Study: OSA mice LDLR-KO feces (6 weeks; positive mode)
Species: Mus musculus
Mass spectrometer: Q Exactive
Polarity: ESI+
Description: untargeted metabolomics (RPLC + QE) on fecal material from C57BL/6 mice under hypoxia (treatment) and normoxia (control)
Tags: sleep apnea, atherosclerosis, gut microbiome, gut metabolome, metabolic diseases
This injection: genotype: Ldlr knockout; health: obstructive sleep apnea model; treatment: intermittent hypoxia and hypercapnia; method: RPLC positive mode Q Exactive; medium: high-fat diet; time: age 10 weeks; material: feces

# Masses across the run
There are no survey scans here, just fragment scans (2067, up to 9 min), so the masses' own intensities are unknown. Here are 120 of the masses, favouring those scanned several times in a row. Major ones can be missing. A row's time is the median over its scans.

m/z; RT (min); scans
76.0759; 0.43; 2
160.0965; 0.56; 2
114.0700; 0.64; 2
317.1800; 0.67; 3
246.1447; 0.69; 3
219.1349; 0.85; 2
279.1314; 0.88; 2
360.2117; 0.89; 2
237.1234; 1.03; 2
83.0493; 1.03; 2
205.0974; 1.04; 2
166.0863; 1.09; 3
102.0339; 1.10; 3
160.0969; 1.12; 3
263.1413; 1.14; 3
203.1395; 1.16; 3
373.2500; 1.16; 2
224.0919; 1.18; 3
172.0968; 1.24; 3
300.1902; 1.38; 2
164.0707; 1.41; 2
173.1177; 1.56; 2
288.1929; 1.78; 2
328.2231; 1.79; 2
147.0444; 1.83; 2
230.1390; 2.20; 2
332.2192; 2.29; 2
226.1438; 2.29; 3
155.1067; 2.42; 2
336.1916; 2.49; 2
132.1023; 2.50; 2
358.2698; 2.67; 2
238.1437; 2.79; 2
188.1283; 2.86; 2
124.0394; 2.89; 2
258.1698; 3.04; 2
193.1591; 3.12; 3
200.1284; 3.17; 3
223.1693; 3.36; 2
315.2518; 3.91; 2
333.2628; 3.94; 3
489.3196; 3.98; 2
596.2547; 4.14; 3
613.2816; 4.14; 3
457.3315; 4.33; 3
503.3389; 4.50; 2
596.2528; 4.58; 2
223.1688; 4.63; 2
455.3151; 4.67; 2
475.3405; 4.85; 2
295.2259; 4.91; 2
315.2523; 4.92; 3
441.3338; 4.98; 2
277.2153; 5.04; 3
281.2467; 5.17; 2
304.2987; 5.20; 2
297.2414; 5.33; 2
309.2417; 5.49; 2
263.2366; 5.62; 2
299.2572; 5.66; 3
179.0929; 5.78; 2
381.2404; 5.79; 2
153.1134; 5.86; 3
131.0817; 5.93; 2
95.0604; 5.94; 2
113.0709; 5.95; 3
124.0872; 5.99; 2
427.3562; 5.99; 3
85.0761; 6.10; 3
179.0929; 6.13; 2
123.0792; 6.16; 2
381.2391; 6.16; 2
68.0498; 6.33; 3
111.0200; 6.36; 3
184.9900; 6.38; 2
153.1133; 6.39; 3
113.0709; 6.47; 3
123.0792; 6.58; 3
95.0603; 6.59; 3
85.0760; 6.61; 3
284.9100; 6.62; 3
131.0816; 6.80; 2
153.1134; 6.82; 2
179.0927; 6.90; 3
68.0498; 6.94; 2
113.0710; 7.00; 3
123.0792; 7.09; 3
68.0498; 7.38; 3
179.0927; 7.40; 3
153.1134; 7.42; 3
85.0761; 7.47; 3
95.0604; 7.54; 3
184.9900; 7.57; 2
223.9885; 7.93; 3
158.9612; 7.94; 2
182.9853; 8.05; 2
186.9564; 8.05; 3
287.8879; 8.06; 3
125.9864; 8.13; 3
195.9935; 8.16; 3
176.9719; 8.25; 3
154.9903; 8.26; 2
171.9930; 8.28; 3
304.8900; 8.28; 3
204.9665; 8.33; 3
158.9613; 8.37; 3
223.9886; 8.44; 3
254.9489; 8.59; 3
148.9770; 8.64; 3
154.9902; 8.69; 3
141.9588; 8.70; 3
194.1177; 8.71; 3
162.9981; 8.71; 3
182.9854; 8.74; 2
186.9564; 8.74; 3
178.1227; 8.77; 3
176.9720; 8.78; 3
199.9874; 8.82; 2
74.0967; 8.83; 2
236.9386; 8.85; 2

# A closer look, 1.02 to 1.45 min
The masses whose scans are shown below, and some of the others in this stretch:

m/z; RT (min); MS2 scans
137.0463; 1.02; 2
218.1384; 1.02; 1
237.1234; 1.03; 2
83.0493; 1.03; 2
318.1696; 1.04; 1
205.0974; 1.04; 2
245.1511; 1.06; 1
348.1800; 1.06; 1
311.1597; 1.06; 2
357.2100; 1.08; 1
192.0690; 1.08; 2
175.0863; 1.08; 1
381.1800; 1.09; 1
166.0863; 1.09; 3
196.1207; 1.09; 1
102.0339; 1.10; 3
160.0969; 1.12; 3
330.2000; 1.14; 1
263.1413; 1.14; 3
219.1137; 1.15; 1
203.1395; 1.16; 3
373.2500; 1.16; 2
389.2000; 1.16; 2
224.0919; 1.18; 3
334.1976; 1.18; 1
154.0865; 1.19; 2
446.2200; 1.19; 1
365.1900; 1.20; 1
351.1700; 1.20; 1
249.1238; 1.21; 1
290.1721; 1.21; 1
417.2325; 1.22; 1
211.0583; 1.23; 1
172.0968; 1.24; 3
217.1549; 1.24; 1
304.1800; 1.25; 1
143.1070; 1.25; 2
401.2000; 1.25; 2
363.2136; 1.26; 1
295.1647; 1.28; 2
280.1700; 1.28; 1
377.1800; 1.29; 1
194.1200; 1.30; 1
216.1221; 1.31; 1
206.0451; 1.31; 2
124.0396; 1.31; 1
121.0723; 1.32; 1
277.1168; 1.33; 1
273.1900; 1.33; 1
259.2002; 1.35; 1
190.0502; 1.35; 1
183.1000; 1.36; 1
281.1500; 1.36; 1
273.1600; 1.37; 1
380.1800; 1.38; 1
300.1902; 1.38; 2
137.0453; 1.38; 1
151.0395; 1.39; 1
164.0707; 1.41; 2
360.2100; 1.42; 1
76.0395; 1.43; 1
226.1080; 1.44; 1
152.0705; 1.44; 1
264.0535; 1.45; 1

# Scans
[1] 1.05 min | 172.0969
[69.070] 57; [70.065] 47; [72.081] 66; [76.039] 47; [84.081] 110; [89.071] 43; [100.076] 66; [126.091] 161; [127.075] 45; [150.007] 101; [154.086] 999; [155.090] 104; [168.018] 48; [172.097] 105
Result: Composition C8H14NO3+; not identified further. (p = 1.00).
Fragment ions: 172.097 precursor | 154.086 C8H12NO2+ (loss of H2O) | 127.075 C7H11O2+ (loss of CH3NO) | 126.091 C7H12NO+ (loss of CH2O2) | 100.076 C5H10NO+ (loss of C3H4O2) | 84.081 C5H10N+ (loss of C3H4O3) | 76.039 C2H6NO2+ (loss of C6H8O) | 72.081 C4H10N+ (loss of C4H4O3) | 70.065 C4H8N+ (loss of C4H6O3) | 69.070 C5H9+ (loss of C3H5NO3)

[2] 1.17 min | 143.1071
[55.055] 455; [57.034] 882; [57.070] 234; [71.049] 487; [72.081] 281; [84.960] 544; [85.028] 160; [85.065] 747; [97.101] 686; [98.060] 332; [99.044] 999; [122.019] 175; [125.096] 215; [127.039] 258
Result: Composition C8H15O2+; not identified further. (p = 1.00).
Fragment ions: 125.096 C8H13O+ (loss of H2O) | 99.044 C5H7O2+ (loss of C3H8) | 97.101 C7H13+ (loss of CH2O2) | 85.065 C5H9O+ (loss of C3H6O) | 85.028 C4H5O2+ (loss of C4H10) | 71.049 C4H7O+ (loss of C4H8O) | 57.070 C4H9+ (loss of C4H6O2) | 57.034 C3H5O+ (loss of C5H10O) | 55.055 C4H7+ (loss of C4H8O2)

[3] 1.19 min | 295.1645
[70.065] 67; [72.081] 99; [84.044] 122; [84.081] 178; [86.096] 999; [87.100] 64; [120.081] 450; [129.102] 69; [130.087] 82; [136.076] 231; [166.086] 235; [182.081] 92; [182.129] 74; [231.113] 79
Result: [M+H]+ of C15H22N2O4; probably H-Tyr-Leu-OH, CC(C)CC(NC(=O)C(N)Cc1ccc(O)cc1)C(=O)O or a near isomer. (p = 0.74).
Fragment ions: 231.113 C13H15N2O2+ | 182.081 C9H12NO3+ (loss of C6H11NO) | 166.086 C9H12NO2+ (loss of C6H11NO2) | 136.076 C8H10NO+ (loss of C7H13NO3) | 130.087 C6H12NO2+ (loss of C9H11NO2) | 129.102 C6H13N2O+ (loss of C9H10O3) | 120.081 C8H10N+ (loss of C7H13NO4) | 86.096 C5H12N+ | 84.081 C5H10N+ | 84.044 C4H6NO+ | 72.081 C4H10N+ | 70.065 C4H8N+

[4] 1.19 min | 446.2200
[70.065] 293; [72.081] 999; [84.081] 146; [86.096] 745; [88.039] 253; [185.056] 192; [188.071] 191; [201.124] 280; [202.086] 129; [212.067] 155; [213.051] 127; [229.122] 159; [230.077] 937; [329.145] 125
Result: By mass alone: 88.039 C3H6NO2+, 86.096 C5H12N+, 84.081 C5H10N+, 72.081 C4H10N+, 70.065 C4H8N+. Often a marker: 86.096 (leucine or isoleucine immonium), 70.065 (proline immonium); isomers are possible. Formula: undetermined. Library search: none.

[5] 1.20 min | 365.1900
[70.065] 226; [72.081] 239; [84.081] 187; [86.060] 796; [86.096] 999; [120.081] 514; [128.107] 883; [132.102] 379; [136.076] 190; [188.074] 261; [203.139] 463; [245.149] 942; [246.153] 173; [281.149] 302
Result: Ion C15H29N2O8+, likely [M+H]+ of C15H28N2O8; structure open. This scan alone may not settle the call. (p = 0.82).
Fragment ions: 281.149 C14H21N2O4+ | 245.149 C11H21N2O4+ (loss of C4H8O4) | 203.139 C9H19N2O3+ (loss of C6H10O5) | 136.076 C8H10NO+ | 132.102 C6H14NO2+ | 128.107 C7H14NO+ | 120.081 C8H10N+ | 86.096 C5H12N+ | 86.060 C4H8NO+ | 84.081 C5H10N+ | 72.081 C4H10N+ | 70.065 C4H8N+

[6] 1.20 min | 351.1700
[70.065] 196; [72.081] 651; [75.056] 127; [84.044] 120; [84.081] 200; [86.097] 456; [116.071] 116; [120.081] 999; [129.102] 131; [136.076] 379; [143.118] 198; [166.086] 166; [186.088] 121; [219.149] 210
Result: Tentative formulas, best first: C21H23N2O3+ 0.50. The first would be C21H22N2O3 as [M+H]+. Assuming C21H23N2O3+: peaks explained: 219.149 C13H19N2O+, 166.086 C9H12NO2+, 143.118 C7H15N2O+, 136.076 C8H10NO+, 129.102 C6H13N2O+, 120.081 C8H10N+, 116.071 C5H10NO2+, 86.097 C5H12N+, 84.081 C5H10N+, 84.044 C4H6NO+, 75.056 C2H7N2O+, 72.081 C4H10N+, 70.065 C4H8N+. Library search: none.

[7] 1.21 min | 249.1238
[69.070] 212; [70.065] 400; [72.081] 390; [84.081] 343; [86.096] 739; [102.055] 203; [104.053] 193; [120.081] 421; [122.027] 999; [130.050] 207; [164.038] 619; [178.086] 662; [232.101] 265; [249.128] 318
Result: Tentative composition C13H17N2O3+. This scan alone may not settle the call. (p = 0.87).
Fragment ions: 178.086 C10H12NO2+ (loss of C3H5NO) | 130.050 C5H8NO3+ (loss of C8H9N) | 120.081 C8H10N+ (loss of C5H7NO3) | 102.055 C4H8NO2+ (loss of C9H9NO) | 86.096 C5H12N+ (loss of C8H5NO3) | 84.081 C5H10N+ (loss of C8H7NO3) | 72.081 C4H10N+ (loss of C9H7NO3) | 70.065 C4H8N+ (loss of C9H9NO3) | 69.070 C5H9+ (loss of C8H8N2O3)
Structure candidates for C13H16N2O3 [M+H]+, most likely first: 2-amino-3-[2-(2-hydroxyethyl)-1H-indol-3-yl]propanoic acid, NC(Cc1c(CCO)[nH]c2ccccc12)C(=O)O: 0.16 | none of these: 0.84

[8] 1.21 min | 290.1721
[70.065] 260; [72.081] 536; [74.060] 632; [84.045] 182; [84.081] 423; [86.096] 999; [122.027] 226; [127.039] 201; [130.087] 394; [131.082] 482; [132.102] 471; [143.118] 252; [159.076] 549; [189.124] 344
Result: Ion C12H24N3O5+, likely [M+H]+ of C12H23N3O5; structure open. (p = 0.96).
Fragment ions: 189.124 C8H17N2O3+ (loss of C4H7NO2) | 159.076 C6H11N2O3+ (loss of C6H13NO2) | 143.118 C7H15N2O+ (loss of C5H9NO4) | 132.102 C6H14NO2+ (loss of C6H10N2O3) | 131.082 C5H11N2O2+ (loss of C7H13NO3) | 130.087 C6H12NO2+ (loss of C6H12N2O3) | 127.039 C6H7O3+ (loss of C6H17N3O2) | 86.096 C5H12N+ | 84.081 C5H10N+ | 84.045 C4H6NO+ | 74.060 C3H8NO+ | 72.081 C4H10N+ | 70.065 C4H8N+
Structure candidates for C12H23N3O5 [M+H]+, most likely first: Thr-Gly-Leu, CC(C)CC(NC(=O)CNC(=O)C(N)C(C)O)C(=O)O: 0.29 | Thr-Gly-Ile, CCC(C)C(NC(=O)CNC(=O)C(N)C(C)O)C(=O)O: 0.13 | none of these: 0.58

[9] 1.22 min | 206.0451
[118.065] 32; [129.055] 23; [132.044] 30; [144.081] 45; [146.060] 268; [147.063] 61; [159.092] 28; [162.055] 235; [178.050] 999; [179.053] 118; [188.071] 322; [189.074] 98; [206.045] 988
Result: Likely xanthurenic acid, O=C(O)c1cc(O)c2cccc(O)c2n1 (C10H7NO4, [M+H]+). (p = 0.75).
Fragment ions: 206.045 precursor | 178.050 C9H8NO3+ (loss of CO) | 162.055 C9H8NO2+ (loss of CO2)
Structure candidates for C10H7NO4 [M+H]+, most likely first: xanthurenic acid, O=C(O)c1cc(O)c2cccc(O)c2n1: 0.75 | none of these: 0.25

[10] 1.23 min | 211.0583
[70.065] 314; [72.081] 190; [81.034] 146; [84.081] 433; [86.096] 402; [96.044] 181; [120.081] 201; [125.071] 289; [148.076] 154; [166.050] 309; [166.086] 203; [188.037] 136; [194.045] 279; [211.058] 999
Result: Formula: undetermined. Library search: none.

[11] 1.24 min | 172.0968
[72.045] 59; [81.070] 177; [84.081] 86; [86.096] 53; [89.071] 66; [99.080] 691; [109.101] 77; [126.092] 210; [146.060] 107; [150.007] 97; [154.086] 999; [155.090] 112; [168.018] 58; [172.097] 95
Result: Composition C8H14NO3+; not identified further. (p = 1.00).
Fragment ions: 172.097 precursor | 154.086 C8H12NO2+ (loss of H2O) | 126.092 C7H12NO+ (loss of CH2O2) | 99.080 C6H11O+ (loss of C2H3NO2) | 86.096 C5H12N+ (loss of C3H2O3) | 84.081 C5H10N+ (loss of C3H4O3) | 81.070 C6H9+ (loss of C2H5NO3) | 72.045 C3H6NO+ (loss of C5H8O2)

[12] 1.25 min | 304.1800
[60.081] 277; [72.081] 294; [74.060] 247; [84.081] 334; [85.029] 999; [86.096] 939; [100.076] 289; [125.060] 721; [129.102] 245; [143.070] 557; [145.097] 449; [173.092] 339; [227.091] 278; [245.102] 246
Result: By mass alone: 86.096 C5H12N+, 85.029 C4H5O2+, 84.081 C5H10N+, 74.060 C3H8NO+, 72.081 C4H10N+, 60.081 C3H10N+. Often a marker: 86.096 (leucine or isoleucine immonium), 85.029 (the acylcarnitine marker), 84.081 (lysine or pipecolate immonium); isomers are possible. Formula: undetermined. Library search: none.

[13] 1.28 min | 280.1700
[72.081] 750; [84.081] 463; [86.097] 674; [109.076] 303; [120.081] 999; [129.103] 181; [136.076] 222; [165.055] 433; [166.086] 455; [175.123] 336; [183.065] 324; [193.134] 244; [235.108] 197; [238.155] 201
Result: Tentative formulas, best first: C19H22NO+ 0.51. The first would be C19H21NO as [M+H]+. Assuming C19H22NO+: fragments: 136.076 C8H10NO+, 120.081 C8H10N+, 86.097 C5H12N+, 84.081 C5H10N+, 72.081 C4H10N+. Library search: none.

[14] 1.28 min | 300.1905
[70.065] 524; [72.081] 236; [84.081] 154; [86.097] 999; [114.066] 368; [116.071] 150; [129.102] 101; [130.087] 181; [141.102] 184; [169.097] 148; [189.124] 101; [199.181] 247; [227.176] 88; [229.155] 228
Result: Ion C14H26N3O4+, likely [M+H]+ of C14H25N3O4; structure open. (p = 0.99).
Fragment ions: 229.155 C11H21N2O3+ (loss of C3H5NO) | 227.176 C12H23N2O2+ (loss of C2H3NO2) | 199.181 C11H23N2O+ (loss of C3H3NO3) | 189.124 C8H17N2O3+ (loss of C6H9NO) | 169.097 C8H13N2O2+ (loss of C6H13NO2) | 141.102 C7H13N2O+ (loss of C7H13NO3) | 130.087 C6H12NO2+ (loss of C8H14N2O2) | 129.102 C6H13N2O+ (loss of C8H13NO3) | 116.071 C5H10NO2+ (loss of C9H16N2O2) | 114.066 C4H8N3O+ (loss of C10H18O3) | 86.097 C5H12N+ | 84.081 C5H10N+ | 72.081 C4H10N+ | 70.065 C4H8N+
Structure candidates for C14H25N3O4 [M+H]+, most likely first: Ala-Ile-Pro, CCC(C)C(NC(=O)C(C)N)C(=O)N1CCCC1C(=O)O: 0.14 | none of these: 0.86

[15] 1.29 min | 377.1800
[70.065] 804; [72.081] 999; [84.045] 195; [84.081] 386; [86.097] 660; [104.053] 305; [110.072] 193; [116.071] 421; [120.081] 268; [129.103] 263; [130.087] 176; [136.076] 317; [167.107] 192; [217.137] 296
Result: By mass alone: 120.081 C8H10N+, 116.071 C5H10NO2+, 86.097 C5H12N+, 84.081 C5H10N+, 84.045 C4H6NO+, 72.081 C4H10N+, 70.065 C4H8N+. Often a marker: 120.081 (phenylalanine immonium), 86.097 (leucine or isoleucine immonium), 84.081 (lysine or pipecolate immonium); isomers are possible. Formula: undetermined. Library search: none.

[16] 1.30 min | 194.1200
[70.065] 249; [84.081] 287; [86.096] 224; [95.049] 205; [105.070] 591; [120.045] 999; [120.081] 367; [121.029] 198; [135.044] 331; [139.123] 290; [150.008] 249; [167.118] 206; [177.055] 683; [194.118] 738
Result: By mass alone: 86.096 C5H12N+. Often a marker: 86.096 (leucine or isoleucine immonium); isomers are possible. Formula: undetermined. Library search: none.

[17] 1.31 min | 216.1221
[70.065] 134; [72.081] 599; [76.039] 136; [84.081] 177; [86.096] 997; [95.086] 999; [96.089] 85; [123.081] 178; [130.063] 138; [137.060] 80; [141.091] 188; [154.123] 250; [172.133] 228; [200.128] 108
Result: Ion C10H18NO4+, likely [M+H]+ of C10H17NO4; structure open. (p = 0.91). Likely class: Carboxylic acids and derivatives.
Fragment ions: 172.133 C9H18NO2+ (loss of CO2) | 154.123 C9H16NO+ (loss of CH2O3) | 141.091 C8H13O2+ (loss of C2H5NO2) | 137.060 C8H9O2+ | 123.081 C8H11O+ (loss of C2H7NO3) | 95.086 C7H11+ (loss of C3H7NO4) | 86.096 C5H12N+ (loss of C5H6O4) | 84.081 C5H10N+ (loss of C5H8O4) | 76.039 C2H6NO2+ (loss of C8H12O2) | 72.081 C4H10N+ (loss of C6H8O4) | 70.065 C4H8N+ (loss of C6H10O4)

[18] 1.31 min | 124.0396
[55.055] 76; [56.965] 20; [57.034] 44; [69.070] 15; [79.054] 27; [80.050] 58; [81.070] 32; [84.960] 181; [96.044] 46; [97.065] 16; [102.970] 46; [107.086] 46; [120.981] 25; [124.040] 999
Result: Tentative composition C6H6NO2+.

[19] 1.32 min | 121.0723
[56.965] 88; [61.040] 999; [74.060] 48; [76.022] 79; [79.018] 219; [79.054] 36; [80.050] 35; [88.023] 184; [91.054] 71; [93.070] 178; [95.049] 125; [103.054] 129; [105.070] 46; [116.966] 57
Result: Tentative composition C2H9N4O2+. The call may need more than this one scan. (p = 0.61)

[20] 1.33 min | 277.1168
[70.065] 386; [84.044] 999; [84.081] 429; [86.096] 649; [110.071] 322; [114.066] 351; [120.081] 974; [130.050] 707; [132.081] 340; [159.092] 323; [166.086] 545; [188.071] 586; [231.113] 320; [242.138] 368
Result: Tentative composition C14H17N2O4+. (p = 0.62).
Fragment ions: 231.113 C13H15N2O2+ (loss of CH2O2) | 188.071 C11H10NO2+ (loss of C3H7NO2) | 166.086 C9H12NO2+ (loss of C5H5NO2) | 159.092 C10H11N2+ (loss of C4H6O4) | 132.081 C9H10N+ (loss of C5H7NO4) | 130.050 C5H8NO3+ (loss of C9H9NO) | 120.081 C8H10N+ (loss of C6H7NO4) | 86.096 C5H12N+ (loss of C9H5NO4) | 84.081 C5H10N+ (loss of C9H7NO4) | 84.044 C4H6NO+ (loss of C10H11NO3) | 70.065 C4H8N+

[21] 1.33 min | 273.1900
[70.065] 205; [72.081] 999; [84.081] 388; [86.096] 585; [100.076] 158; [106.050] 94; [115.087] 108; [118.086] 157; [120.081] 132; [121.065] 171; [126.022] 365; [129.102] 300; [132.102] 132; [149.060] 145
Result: Tentative composition C12H25N4O3+. (p = 0.51).
Fragment ions: 149.060 C9H9O2+ | 132.102 C6H14NO2+ (loss of C6H11N3O) | 129.102 C6H13N2O+ (loss of C6H12N2O2) | 121.065 C8H9O+ | 120.081 C8H10N+ | 118.086 C5H12NO2+ (loss of C7H13N3O) | 115.087 C5H11N2O+ (loss of C7H14N2O2) | 106.050 C3H8NO3+ (loss of C9H17N3) | 100.076 C5H10NO+ (loss of C7H15N3O2) | 86.096 C5H12N+ (loss of C7H13N3O3) | 84.081 C5H10N+ (loss of C7H15N3O3) | 72.081 C4H10N+ | 70.065 C4H8N+

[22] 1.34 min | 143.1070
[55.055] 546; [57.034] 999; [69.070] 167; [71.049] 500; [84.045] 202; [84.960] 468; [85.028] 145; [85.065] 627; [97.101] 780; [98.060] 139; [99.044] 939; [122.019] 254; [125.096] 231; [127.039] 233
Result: Composition C8H15O2+; not identified further. (p = 1.00).
Fragment ions: 125.096 C8H13O+ (loss of H2O) | 99.044 C5H7O2+ (loss of C3H8) | 97.101 C7H13+ (loss of CH2O2) | 85.065 C5H9O+ (loss of C3H6O) | 85.028 C4H5O2+ (loss of C4H10) | 71.049 C4H7O+ (loss of C4H8O) | 69.070 C5H9+ (loss of C3H6O2) | 57.034 C3H5O+ (loss of C5H10O) | 55.055 C4H7+ (loss of C4H8O2)

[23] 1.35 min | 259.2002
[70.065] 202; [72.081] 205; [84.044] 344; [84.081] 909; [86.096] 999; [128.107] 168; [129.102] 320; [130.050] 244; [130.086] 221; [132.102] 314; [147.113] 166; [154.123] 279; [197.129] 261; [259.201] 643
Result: Ion C13H27N2O3+, likely [M+H]+ of C13H26N2O3; structure open. (p = 0.79). Likely class: Carboxylic acids and derivatives.
Fragment ions: 259.201 precursor | 197.129 C10H17N2O2+ | 154.123 C9H16NO+ (loss of C4H11NO2) | 147.113 C6H15N2O2+ (loss of C7H12O) | 132.102 C6H14NO2+ (loss of C7H13NO) | 130.086 C6H12NO2+ (loss of C7H15NO) | 130.050 C5H8NO3+ (loss of C8H19N) | 129.102 C6H13N2O+ (loss of C7H14O2) | 128.107 C7H14NO+ (loss of C6H13NO2) | 86.096 C5H12N+ (loss of C8H15NO3) | 84.081 C5H10N+ (loss of C8H17NO3) | 84.044 C4H6NO+ (loss of C9H21NO2) | 72.081 C4H10N+ (loss of C9H17NO3) | 70.065 C4H8N+ (loss of C9H19NO3)

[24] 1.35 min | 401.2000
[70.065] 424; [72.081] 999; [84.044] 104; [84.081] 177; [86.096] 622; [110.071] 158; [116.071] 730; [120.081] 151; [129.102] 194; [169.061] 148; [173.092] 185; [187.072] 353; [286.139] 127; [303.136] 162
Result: Ion C17H29N4O7+, likely [M+H]+ of C17H28N4O7; structure open. (p = 0.90).
Fragment ions: 303.136 C16H19N2O4+ | 286.139 C12H20N3O5+ (loss of C5H9NO2) | 187.072 C7H11N2O4+ | 173.092 C7H13N2O3+ | 169.061 C7H9N2O3+ | 129.102 C6H13N2O+ | 120.081 C8H10N+ | 116.071 C5H10NO2+ | 110.071 C5H8N3+ | 86.096 C5H12N+ | 84.081 C5H10N+ | 84.044 C4H6NO+ | 72.081 C4H10N+ | 70.065 C4H8N+
Structure candidates for C17H28N4O7 [M+H]+, most likely first: CC(C)C(NC(=O)CNC(=O)C(N)CCC(=O)O)C(=O)N1CCCC1C(=O)O (in silico): 0.16 | none of these: 0.84

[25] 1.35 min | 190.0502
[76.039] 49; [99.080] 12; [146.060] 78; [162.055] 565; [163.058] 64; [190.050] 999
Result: Tentatively Kynurenic acid, O=C(O)c1cc(=O)c2ccccc2[nH]1 or a related isomer (C10H7NO3, [M+H]+). (p = 0.56).
Fragment ions: 190.050 precursor | 162.055 C9H8NO2+ (loss of CO) | 146.060 C9H8NO+ (loss of CO2)
Structure candidates for C10H7NO3 [M+H]+, most likely first: Kynurenic acid, O=C(O)c1cc(=O)c2ccccc2[nH]1: 0.44 | none of these: 0.56

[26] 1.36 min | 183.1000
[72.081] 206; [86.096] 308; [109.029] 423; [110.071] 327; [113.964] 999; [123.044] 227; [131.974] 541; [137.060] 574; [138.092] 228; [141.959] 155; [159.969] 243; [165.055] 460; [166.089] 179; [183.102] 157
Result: Tentative composition C6H11N6O+. Much of the strong signal is not assigned to this ion.

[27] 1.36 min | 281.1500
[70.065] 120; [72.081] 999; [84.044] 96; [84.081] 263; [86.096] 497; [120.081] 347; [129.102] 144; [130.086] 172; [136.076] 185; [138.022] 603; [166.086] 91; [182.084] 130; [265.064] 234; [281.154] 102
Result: [M+H]+ of C14H20N2O4; probably Val-Tyr, CC(C)C(N)C(=O)NC(Cc1ccc(O)cc1)C(=O)O or a near isomer. (p = 0.78).
Fragment ions: 166.086 C9H12NO2+ (loss of C5H9NO2) | 136.076 C8H10NO+ (loss of C6H11NO3) | 130.086 C6H12NO2+ (loss of C8H9NO2) | 129.102 C6H13N2O+ (loss of C8H8O3) | 120.081 C8H10N+ (loss of C6H11NO4) | 86.096 C5H12N+ (loss of C9H9NO4) | 84.081 C5H10N+ (loss of C9H11NO4) | 84.044 C4H6NO+ (loss of C10H15NO3) | 72.081 C4H10N+ | 70.065 C4H8N+
Structure candidates for C14H20N2O4 [M+H]+, most likely first: Val-Tyr, CC(C)C(N)C(=O)NC(Cc1ccc(O)cc1)C(=O)O: 0.42 | none of these: 0.58

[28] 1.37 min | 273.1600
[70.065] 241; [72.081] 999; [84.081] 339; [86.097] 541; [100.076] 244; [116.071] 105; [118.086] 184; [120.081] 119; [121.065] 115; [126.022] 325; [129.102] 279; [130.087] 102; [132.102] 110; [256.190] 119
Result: By mass alone: 120.081 C8H10N+, 116.071 C5H10NO2+, 86.097 C5H12N+, 84.081 C5H10N+, 72.081 C4H10N+, 70.065 C4H8N+. Often a marker: 86.097 (leucine or isoleucine immonium), 84.081 (lysine or pipecolate immonium), 70.065 (proline immonium); isomers are possible. Tentative formulas, best first: C16H21N2O2+ 0.44. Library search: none.

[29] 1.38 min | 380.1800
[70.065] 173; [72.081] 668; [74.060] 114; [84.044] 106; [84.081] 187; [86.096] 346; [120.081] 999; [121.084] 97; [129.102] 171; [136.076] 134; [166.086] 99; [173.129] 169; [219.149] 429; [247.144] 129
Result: [M+H]+ of C18H25N3O6; probably Val-Phe-Asp, CC(C)C(N)C(=O)NC(Cc1ccccc1)C(=O)NC(CC(=O)O)C(=O)O or a near isomer. (p = 0.70).
Fragment ions: 247.144 C14H19N2O2+ (loss of C4H7NO4) | 219.149 C13H19N2O+ (loss of C5H7NO5) | 173.129 C8H17N2O2+ | 166.086 C9H12NO2+ | 136.076 C8H10NO+ | 129.102 C6H13N2O+ | 120.081 C8H10N+ | 86.096 C5H12N+ | 84.081 C5H10N+ | 84.044 C4H6NO+ | 74.060 C3H8NO+ | 72.081 C4H10N+ | 70.065 C4H8N+

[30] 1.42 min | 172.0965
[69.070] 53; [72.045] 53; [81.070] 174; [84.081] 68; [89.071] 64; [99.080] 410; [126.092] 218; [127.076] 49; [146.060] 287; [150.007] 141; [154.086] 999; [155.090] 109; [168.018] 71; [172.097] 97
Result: Composition C8H14NO3+; not identified further. (p = 1.00).
Fragment ions: 172.097 precursor | 154.086 C8H12NO2+ (loss of H2O) | 127.076 C7H11O2+ (loss of CH3NO) | 126.092 C7H12NO+ (loss of CH2O2) | 99.080 C6H11O+ (loss of C2H3NO2) | 84.081 C5H10N+ (loss of C3H4O3) | 81.070 C6H9+ (loss of C2H5NO3) | 72.045 C3H6NO+ (loss of C5H8O2) | 69.070 C5H9+ (loss of C3H5NO3)

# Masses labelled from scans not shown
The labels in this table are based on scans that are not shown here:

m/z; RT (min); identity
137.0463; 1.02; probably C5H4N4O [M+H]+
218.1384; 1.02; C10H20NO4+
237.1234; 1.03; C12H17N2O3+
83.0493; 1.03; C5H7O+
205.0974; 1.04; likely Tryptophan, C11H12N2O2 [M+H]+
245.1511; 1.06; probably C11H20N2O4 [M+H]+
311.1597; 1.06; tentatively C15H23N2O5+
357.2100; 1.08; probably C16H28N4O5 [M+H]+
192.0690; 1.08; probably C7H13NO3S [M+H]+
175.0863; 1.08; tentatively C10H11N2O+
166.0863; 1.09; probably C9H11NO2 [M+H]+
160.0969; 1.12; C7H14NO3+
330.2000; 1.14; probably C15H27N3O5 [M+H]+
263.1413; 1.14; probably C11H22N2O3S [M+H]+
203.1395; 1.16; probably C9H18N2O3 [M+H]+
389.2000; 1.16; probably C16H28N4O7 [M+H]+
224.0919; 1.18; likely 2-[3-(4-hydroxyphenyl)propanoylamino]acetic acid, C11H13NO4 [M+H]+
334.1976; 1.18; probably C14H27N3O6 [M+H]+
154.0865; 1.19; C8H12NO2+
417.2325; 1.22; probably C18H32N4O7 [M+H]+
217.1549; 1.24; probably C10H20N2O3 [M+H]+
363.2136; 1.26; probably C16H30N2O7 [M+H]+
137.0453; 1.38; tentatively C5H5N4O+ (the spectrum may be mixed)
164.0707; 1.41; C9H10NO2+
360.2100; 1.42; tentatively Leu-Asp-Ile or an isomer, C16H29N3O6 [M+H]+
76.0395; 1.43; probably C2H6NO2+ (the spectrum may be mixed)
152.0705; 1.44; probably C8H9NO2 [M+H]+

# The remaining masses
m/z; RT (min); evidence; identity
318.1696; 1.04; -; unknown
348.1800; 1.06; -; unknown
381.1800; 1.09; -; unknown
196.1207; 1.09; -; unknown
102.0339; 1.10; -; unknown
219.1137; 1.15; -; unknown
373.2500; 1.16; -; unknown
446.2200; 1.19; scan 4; unknown
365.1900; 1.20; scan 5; probably C15H28N2O8 [M+H]+
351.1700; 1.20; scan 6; unknown
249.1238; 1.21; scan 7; tentatively C13H17N2O3+
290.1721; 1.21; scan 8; probably C12H23N3O5 [M+H]+
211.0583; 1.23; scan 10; unknown
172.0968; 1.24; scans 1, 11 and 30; C8H14NO3+
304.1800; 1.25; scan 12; unknown
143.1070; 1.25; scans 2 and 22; C8H15O2+
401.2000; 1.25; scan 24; probably C17H28N4O7 [M+H]+
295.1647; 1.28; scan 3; likely H-Tyr-Leu-OH or an isomer, C15H22N2O4 [M+H]+
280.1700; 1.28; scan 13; unknown
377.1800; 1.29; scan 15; unknown
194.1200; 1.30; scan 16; unknown
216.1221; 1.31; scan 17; probably C10H17NO4 [M+H]+
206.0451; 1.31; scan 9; likely xanthurenic acid, C10H7NO4 [M+H]+
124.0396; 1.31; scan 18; tentatively C6H6NO2+
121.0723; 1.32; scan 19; tentatively C2H9N4O2+
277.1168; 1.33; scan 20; tentatively C14H17N2O4+
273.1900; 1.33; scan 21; tentatively C12H25N4O3+
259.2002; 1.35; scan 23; probably C13H26N2O3 [M+H]+
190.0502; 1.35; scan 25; tentatively Kynurenic acid or an isomer, C10H7NO3 [M+H]+
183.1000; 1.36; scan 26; tentatively C6H11N6O+ (the spectrum may be mixed)
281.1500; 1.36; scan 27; likely Val-Tyr or an isomer, C14H20N2O4 [M+H]+
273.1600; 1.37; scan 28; unknown
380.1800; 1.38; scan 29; likely Val-Phe-Asp or an isomer, C18H25N3O6 [M+H]+
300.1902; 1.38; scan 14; probably C14H25N3O4 [M+H]+
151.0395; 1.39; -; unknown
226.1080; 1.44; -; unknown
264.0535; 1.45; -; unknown